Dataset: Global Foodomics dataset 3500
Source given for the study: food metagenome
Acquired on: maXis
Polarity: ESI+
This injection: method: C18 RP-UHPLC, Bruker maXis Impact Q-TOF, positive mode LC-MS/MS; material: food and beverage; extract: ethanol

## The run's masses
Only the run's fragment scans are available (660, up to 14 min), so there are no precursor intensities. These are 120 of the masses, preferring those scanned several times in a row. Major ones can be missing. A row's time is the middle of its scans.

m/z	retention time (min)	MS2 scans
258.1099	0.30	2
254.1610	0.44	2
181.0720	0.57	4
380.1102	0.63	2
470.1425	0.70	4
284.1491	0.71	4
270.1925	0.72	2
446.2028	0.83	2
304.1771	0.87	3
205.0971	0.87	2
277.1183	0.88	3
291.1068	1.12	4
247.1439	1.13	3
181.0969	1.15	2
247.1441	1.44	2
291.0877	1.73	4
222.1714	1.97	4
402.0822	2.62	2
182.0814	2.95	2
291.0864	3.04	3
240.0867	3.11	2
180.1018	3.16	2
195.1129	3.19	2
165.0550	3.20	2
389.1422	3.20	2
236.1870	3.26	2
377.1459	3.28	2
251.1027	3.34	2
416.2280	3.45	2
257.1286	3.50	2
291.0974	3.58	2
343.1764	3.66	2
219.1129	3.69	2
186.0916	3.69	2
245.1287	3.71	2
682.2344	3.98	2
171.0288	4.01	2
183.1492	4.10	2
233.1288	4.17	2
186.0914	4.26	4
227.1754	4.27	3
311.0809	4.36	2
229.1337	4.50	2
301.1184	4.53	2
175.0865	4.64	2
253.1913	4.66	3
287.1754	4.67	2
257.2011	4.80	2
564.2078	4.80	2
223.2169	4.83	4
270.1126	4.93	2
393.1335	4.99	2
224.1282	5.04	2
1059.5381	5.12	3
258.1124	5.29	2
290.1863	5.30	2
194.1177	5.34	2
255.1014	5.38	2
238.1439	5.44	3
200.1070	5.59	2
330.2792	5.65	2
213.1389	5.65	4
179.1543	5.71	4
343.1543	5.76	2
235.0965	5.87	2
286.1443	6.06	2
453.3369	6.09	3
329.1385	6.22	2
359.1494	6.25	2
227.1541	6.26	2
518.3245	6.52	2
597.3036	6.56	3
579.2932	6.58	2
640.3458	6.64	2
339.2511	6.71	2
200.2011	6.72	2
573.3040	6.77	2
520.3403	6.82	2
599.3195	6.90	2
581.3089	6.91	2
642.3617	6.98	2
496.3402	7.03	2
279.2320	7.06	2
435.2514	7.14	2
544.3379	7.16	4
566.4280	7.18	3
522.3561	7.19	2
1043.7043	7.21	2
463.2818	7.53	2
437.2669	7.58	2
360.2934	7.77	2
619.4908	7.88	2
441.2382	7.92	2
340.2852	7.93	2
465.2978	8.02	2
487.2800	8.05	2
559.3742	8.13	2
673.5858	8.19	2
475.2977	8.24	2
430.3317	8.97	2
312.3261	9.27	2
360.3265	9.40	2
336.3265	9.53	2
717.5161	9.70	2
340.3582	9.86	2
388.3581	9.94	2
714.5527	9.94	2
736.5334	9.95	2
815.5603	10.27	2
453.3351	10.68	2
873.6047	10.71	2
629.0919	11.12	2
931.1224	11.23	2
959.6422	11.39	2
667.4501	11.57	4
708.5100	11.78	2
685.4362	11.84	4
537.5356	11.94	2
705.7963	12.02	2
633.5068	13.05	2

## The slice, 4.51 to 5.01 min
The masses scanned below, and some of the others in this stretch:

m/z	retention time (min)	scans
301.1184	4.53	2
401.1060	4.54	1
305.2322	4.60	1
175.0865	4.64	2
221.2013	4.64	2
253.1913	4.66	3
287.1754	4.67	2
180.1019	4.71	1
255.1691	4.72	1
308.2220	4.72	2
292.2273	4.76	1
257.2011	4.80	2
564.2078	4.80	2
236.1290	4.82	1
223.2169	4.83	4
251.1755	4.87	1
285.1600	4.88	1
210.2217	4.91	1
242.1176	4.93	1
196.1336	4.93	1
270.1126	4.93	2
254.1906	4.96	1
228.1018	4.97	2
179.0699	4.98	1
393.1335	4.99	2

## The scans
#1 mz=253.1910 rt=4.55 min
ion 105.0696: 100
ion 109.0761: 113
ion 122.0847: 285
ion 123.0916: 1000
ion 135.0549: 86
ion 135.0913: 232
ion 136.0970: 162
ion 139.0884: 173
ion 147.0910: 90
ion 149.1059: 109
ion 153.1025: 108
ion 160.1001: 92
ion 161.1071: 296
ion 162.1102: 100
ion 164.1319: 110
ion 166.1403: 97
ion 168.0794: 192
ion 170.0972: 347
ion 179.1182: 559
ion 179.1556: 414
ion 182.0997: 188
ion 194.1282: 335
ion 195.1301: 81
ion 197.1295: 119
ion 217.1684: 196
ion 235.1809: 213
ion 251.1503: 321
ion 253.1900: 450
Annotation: Ion formula probably C14H25N2O2+.
Peak formulas, by exact mass:
  253.1900 precursor
  235.1809 C14H23N2O+ (H2O lost)
  197.1295 C10H17N2O2+ (C4H8 lost)
  179.1182 C10H15N2O+ (C4H10O lost)
  164.1319 C10H16N2+•
  153.1025 C8H13N2O+
  135.0913 C8H11N2+
  135.0549 C7H7N2O+
  123.0916 C7H11N2+
  122.0847 C7H10N2+•
  109.0761 C6H9N2+
  105.0696 C8H9+
Chance of each structure for C14H24N2O2 [M+H]+:
  1-butoxy-3-(4,5,6,7-tetrahydrobenzimidazol-1-yl)propan-2-ol, CCCCOCC(O)Cn1cnc2c1CCCC2, p=17%
  1-butoxy-3-(2-ethyl-4-methanimidoylpyrrol-1-yl)propan-2-ol, CCCCOCC(O)Cn1cc(C=N)cc1CC, p=3%
  CCC(O)c1ccc(N(C)CCCCCO)cn1, p=3%
  not listed, p=77%

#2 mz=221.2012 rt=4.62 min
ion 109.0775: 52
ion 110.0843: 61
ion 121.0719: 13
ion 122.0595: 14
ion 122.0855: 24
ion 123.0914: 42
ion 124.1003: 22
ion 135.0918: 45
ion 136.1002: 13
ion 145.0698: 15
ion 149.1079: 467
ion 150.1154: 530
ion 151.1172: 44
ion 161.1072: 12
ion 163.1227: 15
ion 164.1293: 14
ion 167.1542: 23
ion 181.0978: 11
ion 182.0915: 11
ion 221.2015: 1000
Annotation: The ion is C14H25N2+.
Peak formulas, by exact mass:
  221.2015 precursor
  167.1542 C10H19N2+ (C4H6 lost)
  150.1154 C9H14N2+•
  149.1079 C9H13N2+ (C5H12 lost)
  135.0918 C8H11N2+ (C6H14 lost)
  123.0914 C7H11N2+ (C7H14 lost)

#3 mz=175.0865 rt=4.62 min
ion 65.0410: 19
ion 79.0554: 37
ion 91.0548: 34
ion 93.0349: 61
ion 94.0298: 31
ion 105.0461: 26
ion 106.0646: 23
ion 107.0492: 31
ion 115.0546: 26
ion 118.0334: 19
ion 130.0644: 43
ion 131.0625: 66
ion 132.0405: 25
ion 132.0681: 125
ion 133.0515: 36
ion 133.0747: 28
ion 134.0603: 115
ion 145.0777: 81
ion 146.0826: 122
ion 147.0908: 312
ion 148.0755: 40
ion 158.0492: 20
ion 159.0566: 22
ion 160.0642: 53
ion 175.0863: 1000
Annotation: Ion formula probably C10H11N2O+. This spectrum alone may not be enough to confirm it.

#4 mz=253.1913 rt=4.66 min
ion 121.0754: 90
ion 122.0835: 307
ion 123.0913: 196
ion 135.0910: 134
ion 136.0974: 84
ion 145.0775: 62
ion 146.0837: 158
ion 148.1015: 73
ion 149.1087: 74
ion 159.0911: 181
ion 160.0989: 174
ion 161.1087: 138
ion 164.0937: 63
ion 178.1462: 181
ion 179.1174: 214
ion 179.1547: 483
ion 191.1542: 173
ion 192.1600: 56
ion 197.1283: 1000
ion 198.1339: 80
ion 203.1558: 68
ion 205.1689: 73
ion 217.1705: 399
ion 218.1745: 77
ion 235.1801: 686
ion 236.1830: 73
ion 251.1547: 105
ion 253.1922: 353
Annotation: Ion C14H25N2O2+, likely [M+H]+ of C14H24N2O2; structure open.
Peak formulas, by exact mass:
  253.1922 precursor
  235.1801 C14H23N2O+ (H2O lost)
  217.1705 C14H21N2+ (2 H2O lost)
  197.1283 C10H17N2O2+ (C4H8 lost)
  191.1542 C12H19N2+ (C2H6O2 lost)
  179.1547 C11H19N2+ (C3H6O2 lost)
  179.1174 C10H15N2O+ (C4H10O lost)
  178.1462 C11H18N2+•
  135.0910 C8H11N2+
  123.0913 C7H11N2+
  122.0835 C7H10N2+•
  121.0754 C7H9N2+

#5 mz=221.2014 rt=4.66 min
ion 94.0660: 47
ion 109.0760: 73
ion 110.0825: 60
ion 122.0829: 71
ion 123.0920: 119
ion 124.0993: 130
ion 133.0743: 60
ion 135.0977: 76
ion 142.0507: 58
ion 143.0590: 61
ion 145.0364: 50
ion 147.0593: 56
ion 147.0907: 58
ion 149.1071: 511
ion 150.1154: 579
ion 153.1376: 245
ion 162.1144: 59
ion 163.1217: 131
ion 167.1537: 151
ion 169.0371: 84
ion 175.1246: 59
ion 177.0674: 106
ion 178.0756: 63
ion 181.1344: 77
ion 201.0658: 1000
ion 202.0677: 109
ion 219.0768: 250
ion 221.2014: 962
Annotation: Ion formula probably C14H25N2+.

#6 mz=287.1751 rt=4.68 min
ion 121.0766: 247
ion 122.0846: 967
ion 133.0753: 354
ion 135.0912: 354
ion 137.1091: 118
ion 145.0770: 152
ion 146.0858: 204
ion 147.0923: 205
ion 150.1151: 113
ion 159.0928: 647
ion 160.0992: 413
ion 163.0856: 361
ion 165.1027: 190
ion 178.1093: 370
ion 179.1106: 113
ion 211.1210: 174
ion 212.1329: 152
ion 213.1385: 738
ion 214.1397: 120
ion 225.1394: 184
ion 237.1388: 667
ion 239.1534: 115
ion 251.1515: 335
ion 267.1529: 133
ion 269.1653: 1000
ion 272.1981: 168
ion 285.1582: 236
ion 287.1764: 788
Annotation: Ion C17H23N2O2+, likely [M+H]+ of C17H22N2O2; structure open.
Peak formulas, by exact mass:
  287.1764 precursor
  269.1653 C17H21N2O+ (H2O lost)
  237.1388 C16H17N2+
  225.1394 C15H17N2+ (C2H6O2 lost)
  213.1385 C14H17N2+ (C3H6O2 lost)
  178.1093 C10H14N2O+•
  165.1027 C9H13N2O+
  160.0992 C10H12N2+•
  159.0928 C10H11N2+
  150.1151 C9H14N2+•
  147.0923 C9H11N2+
  145.0770 C9H9N2+
  135.0912 C8H11N2+
  133.0753 C8H9N2+
  122.0846 C7H10N2+•
  121.0766 C7H9N2+

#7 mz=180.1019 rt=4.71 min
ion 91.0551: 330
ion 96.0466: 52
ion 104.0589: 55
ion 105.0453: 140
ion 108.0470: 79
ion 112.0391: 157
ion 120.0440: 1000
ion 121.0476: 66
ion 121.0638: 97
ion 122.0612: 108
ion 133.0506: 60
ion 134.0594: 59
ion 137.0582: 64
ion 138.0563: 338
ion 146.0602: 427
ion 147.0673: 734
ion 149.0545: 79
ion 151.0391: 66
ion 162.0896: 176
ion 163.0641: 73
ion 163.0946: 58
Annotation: Ion formula probably C10H14NO2+. Another ion of the same compound would help confirm this.
Peak formulas, by exact mass:
  91.0551 C7H7+ (C3H7NO2 lost)

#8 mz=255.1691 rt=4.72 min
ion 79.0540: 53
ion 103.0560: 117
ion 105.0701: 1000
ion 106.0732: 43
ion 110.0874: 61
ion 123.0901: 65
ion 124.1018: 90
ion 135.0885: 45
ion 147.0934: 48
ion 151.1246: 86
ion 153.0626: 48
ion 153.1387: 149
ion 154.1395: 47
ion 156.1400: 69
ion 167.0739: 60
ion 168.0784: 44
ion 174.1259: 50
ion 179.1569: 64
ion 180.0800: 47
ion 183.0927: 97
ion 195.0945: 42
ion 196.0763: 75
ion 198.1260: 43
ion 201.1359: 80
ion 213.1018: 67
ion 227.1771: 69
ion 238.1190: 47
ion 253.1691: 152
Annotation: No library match. No formula scored well. By mass alone: 153.1387 C9H17N2+, 105.0701 C8H9+, 79.0540 C6H7+.

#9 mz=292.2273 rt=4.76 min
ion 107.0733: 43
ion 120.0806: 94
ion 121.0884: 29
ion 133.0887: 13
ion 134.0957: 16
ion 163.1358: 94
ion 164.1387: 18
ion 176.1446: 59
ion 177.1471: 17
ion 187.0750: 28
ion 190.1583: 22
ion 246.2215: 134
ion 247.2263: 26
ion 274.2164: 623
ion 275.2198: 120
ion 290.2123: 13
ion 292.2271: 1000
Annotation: Ion C18H30NO2+, likely [M+H]+ of C18H29NO2; structure open.
Peak formulas, by exact mass:
  292.2271 precursor
  274.2164 C18H28NO+ (H2O lost)
  246.2215 C17H28N+ (CH2O2 lost)
  163.1358 C11H17N+•
  120.0806 C8H10N+

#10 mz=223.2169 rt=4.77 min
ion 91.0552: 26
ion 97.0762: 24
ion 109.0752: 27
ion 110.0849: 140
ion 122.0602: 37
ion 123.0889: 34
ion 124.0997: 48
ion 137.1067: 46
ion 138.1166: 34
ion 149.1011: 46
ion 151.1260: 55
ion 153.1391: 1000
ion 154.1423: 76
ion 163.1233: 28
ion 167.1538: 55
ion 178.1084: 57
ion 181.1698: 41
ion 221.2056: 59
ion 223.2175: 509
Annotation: Ion formula probably C14H27N2+. This spectrum alone may not be enough to confirm it.
Peak formulas, by exact mass:
  223.2175 precursor
  181.1698 C11H21N2+ (C3H6 lost)
  167.1538 C10H19N2+ (C4H8 lost)
  153.1391 C9H17N2+ (C5H10 lost)
  137.1067 C8H13N2+ (C6H14 lost)

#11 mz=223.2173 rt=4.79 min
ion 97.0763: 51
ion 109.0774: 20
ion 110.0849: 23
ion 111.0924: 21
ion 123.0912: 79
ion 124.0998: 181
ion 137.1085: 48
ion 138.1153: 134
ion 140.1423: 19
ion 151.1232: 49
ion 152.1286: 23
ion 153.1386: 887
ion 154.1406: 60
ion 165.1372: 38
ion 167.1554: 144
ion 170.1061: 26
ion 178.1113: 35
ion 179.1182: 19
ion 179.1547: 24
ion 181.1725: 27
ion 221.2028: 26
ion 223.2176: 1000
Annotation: Ion C14H27N2+, likely [M+H]+ of C14H26N2; structure open.
Peak formulas, by exact mass:
  223.2176 precursor
  167.1554 C10H19N2+ (C4H8 lost)
  153.1386 C9H17N2+ (C5H10 lost)
  151.1232 C9H15N2+ (C5H12 lost)
  137.1085 C8H13N2+ (C6H14 lost)
  123.0912 C7H11N2+
  97.0763 C5H9N2+

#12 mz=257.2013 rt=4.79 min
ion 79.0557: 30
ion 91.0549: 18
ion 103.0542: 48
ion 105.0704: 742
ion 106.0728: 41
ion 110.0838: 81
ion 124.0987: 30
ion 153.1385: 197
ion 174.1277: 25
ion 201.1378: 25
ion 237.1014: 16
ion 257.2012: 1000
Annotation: The ion is C17H25N2+. This scan alone may not settle the call.
Peak formulas, by exact mass:
  257.2012 precursor
  153.1385 C9H17N2+
  105.0704 C8H9+
  103.0542 C8H7+

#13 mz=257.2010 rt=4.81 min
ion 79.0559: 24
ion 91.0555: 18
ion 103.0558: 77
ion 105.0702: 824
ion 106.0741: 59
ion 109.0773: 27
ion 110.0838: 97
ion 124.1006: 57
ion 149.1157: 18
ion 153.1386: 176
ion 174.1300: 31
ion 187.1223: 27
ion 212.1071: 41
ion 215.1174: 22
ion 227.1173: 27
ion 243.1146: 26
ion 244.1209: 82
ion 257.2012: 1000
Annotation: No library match. Ranked ion formulas (unconfirmed): C17H25N2+ 0.24. By mass alone: 153.1386 C9H17N2+, 105.0702 C8H9+.

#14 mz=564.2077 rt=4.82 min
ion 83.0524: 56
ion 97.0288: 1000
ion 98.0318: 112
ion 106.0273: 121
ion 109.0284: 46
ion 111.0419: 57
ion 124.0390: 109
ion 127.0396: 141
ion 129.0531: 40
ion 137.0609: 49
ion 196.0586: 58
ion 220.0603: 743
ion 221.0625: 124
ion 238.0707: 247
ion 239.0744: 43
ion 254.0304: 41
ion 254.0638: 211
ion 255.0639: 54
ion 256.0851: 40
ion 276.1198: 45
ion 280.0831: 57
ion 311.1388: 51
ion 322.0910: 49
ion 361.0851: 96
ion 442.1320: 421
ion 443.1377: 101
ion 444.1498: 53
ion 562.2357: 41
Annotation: Ion formula probably C27H34NO12+.
Peak formulas, by exact mass:
  444.1498 C19H26NO11+
  254.0304 C10H8NO7+
  238.0707 C11H12NO5+
  220.0603 C11H10NO4+
  137.0609 C8H9O2+
  127.0396 C6H7O3+
  124.0390 C6H6NO2+
  109.0284 C6H5O2+
  97.0288 C5H5O2+

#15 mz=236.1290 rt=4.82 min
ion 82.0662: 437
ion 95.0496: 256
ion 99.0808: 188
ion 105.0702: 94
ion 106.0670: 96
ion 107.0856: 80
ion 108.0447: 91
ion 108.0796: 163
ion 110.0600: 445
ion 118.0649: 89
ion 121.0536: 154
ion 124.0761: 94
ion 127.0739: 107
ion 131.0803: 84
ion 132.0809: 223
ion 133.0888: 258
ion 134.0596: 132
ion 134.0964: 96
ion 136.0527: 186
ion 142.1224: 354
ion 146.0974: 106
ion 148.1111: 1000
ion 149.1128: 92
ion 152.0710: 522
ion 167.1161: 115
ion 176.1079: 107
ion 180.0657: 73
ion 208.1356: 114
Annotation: Ion C13H18NO3+, likely [M+H]+ of C13H17NO3; structure open.
Peak formulas, by exact mass:
  180.0657 C9H10NO3+ (C4H8 lost)
  176.1079 C11H14NO+ (C2H4O2 lost)
  152.0710 C8H10NO2+ (C5H8O lost)
  146.0974 C10H12N+ (C3H6O3 lost)
  136.0527 C8H8O2+•
  134.0964 C9H12N+
  134.0596 C8H8NO+
  132.0809 C9H10N+
  124.0761 C7H10NO+
  118.0649 C8H8N+
  110.0600 C6H8NO+
  108.0447 C6H6NO+
  107.0856 C8H11+
  105.0702 C8H9+
  99.0808 C6H11O+
  95.0496 C6H7O+
  82.0662 C5H8N+

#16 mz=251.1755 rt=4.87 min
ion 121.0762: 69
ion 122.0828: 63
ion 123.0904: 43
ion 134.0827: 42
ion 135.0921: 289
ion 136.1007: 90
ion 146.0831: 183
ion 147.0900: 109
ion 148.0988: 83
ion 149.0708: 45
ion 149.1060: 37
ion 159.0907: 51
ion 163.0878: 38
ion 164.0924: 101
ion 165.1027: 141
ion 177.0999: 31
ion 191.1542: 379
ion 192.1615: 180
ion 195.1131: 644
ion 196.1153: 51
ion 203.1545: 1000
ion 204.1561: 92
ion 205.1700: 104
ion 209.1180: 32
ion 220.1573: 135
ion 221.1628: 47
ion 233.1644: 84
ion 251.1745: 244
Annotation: Ion C14H23N2O2+, likely [M+H]+ of C14H22N2O2; structure open.
Peak formulas, by exact mass:
  251.1745 precursor
  233.1644 C14H21N2O+ (H2O lost)
  220.1573 C13H20N2O+•
  205.1700 C13H21N2+ (CH2O2 lost)
  203.1545 C13H19N2+ (CH4O2 lost)
  195.1131 C10H15N2O2+ (C4H8 lost)
  192.1615 C12H20N2+•
  191.1542 C12H19N2+ (C2H4O2 lost)
  165.1027 C9H13N2O+ (C5H10O lost)
  149.0708 C8H9N2O+
  146.0831 C9H10N2+•
  135.0921 C8H11N2+
  121.0762 C7H9N2+

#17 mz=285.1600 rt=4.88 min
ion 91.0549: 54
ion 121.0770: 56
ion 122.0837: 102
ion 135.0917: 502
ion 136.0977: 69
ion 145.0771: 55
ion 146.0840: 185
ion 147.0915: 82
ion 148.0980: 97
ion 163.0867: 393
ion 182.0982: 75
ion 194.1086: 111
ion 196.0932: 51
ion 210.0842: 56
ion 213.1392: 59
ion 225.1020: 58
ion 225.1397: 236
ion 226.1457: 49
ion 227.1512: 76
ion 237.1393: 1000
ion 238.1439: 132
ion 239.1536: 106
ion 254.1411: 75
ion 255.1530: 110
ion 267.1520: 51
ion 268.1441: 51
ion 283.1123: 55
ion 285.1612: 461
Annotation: Ion C17H21N2O2+, likely [M+H]+ of C17H20N2O2; structure open.
Peak formulas, by exact mass:
  285.1612 precursor
  237.1393 C16H17N2+ (CH4O2 lost)
  225.1397 C15H17N2+ (C2H4O2 lost)
  225.1020 C14H13N2O+ (C3H8O lost)
  213.1392 C14H17N2+ (C3H4O2 lost)
  194.1086 C15H14+•
  163.0867 C9H11N2O+
  147.0915 C9H11N2+
  146.0840 C9H10N2+•
  145.0771 C9H9N2+
  135.0917 C8H11N2+
  122.0837 C7H10N2+•
  121.0770 C7H9N2+
  91.0549 C7H7+

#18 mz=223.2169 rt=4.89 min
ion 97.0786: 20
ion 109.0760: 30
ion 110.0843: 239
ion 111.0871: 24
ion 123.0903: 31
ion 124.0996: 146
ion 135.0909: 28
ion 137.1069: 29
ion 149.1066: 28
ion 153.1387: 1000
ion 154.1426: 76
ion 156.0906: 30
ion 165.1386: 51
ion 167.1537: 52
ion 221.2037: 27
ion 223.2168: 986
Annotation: Ion C14H27N2+, likely [M+H]+ of C14H26N2; structure open.
Peak formulas, by exact mass:
  223.2168 precursor
  167.1537 C10H19N2+ (C4H8 lost)
  165.1386 C10H17N2+ (C4H10 lost)
  153.1387 C9H17N2+ (C5H10 lost)

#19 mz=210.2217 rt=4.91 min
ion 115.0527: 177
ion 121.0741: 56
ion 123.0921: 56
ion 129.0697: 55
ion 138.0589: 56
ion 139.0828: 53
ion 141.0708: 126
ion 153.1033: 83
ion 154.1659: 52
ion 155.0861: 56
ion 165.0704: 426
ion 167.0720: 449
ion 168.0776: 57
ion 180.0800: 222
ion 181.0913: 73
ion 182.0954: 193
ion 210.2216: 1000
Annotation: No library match. No formula scored well.

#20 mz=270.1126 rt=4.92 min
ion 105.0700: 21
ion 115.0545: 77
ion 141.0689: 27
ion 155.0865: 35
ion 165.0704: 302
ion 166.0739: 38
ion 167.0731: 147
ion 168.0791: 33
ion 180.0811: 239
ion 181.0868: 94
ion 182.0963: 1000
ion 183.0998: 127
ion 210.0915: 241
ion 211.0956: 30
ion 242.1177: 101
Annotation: Ion C16H16NO3+, likely [M+H]+ of C16H15NO3; structure open.
Peak formulas, by exact mass:
  242.1177 C15H16NO2+ (CO lost)
  210.0915 C14H12NO+ (C2H4O2 lost)
  182.0963 C13H12N+ (C3H4O3 lost)
  180.0811 C13H10N+ (C3H6O3 lost)
  167.0731 C12H9N+•
  165.0704 C13H9+
  115.0545 C9H7+

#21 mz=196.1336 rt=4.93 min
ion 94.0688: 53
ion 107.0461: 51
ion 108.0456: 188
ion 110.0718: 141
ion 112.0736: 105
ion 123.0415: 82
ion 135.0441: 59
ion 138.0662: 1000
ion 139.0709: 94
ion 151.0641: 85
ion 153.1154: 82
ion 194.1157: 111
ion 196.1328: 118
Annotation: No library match. No formula scored well. By mass alone: 138.0662 C6H8N3O+.

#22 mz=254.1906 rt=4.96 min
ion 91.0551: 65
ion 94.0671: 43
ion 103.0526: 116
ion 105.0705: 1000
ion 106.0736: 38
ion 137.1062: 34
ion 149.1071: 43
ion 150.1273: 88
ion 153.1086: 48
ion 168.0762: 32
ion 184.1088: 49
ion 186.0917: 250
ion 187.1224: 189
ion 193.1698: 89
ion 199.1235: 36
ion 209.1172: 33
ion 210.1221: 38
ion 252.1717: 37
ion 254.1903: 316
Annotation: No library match. Ranked ion formulas (unconfirmed): C18H24N+ 0.18. By mass alone: 150.1273 C10H16N+, 105.0705 C8H9+.

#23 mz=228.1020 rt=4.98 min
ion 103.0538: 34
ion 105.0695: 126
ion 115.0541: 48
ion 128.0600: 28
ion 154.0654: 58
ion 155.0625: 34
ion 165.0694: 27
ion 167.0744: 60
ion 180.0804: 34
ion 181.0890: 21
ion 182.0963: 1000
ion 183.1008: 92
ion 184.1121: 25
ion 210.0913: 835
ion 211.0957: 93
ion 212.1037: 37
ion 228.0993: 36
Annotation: Ion C14H14NO2+, likely [M+H]+ of C14H13NO2; structure open.
Peak formulas, by exact mass:
  210.0913 C14H12NO+ (H2O lost)
  182.0963 C13H12N+ (CH2O2 lost)
  154.0654 C11H8N+ (C3H6O2 lost)
  115.0541 C9H7+
  105.0695 C8H9+

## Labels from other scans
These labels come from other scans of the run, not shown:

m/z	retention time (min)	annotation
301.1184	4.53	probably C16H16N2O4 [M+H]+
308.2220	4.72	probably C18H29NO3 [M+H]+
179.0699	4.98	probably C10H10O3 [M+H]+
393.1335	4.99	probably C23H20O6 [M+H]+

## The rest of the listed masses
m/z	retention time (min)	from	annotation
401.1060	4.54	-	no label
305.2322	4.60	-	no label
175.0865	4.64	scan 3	tentatively C10H11N2O+
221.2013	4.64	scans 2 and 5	C14H25N2+
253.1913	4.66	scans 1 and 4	probably C14H24N2O2 [M+H]+
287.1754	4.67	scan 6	probably C17H22N2O2 [M+H]+
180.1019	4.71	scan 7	tentatively C10H14NO2+
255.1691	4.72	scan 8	no label
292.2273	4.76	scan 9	probably C18H29NO2 [M+H]+
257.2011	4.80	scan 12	probably C17H25N2+
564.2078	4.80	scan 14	tentatively C27H34NO12+
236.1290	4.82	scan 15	probably C13H17NO3 [M+H]+
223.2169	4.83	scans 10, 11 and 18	probably C14H26N2 [M+H]+
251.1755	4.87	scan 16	probably C14H22N2O2 [M+H]+
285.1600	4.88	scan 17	probably C17H20N2O2 [M+H]+
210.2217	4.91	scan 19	no label
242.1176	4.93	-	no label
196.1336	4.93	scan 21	no label
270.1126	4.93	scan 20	probably C16H15NO3 [M+H]+
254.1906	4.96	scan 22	no label
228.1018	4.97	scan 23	probably C14H13NO2 [M+H]+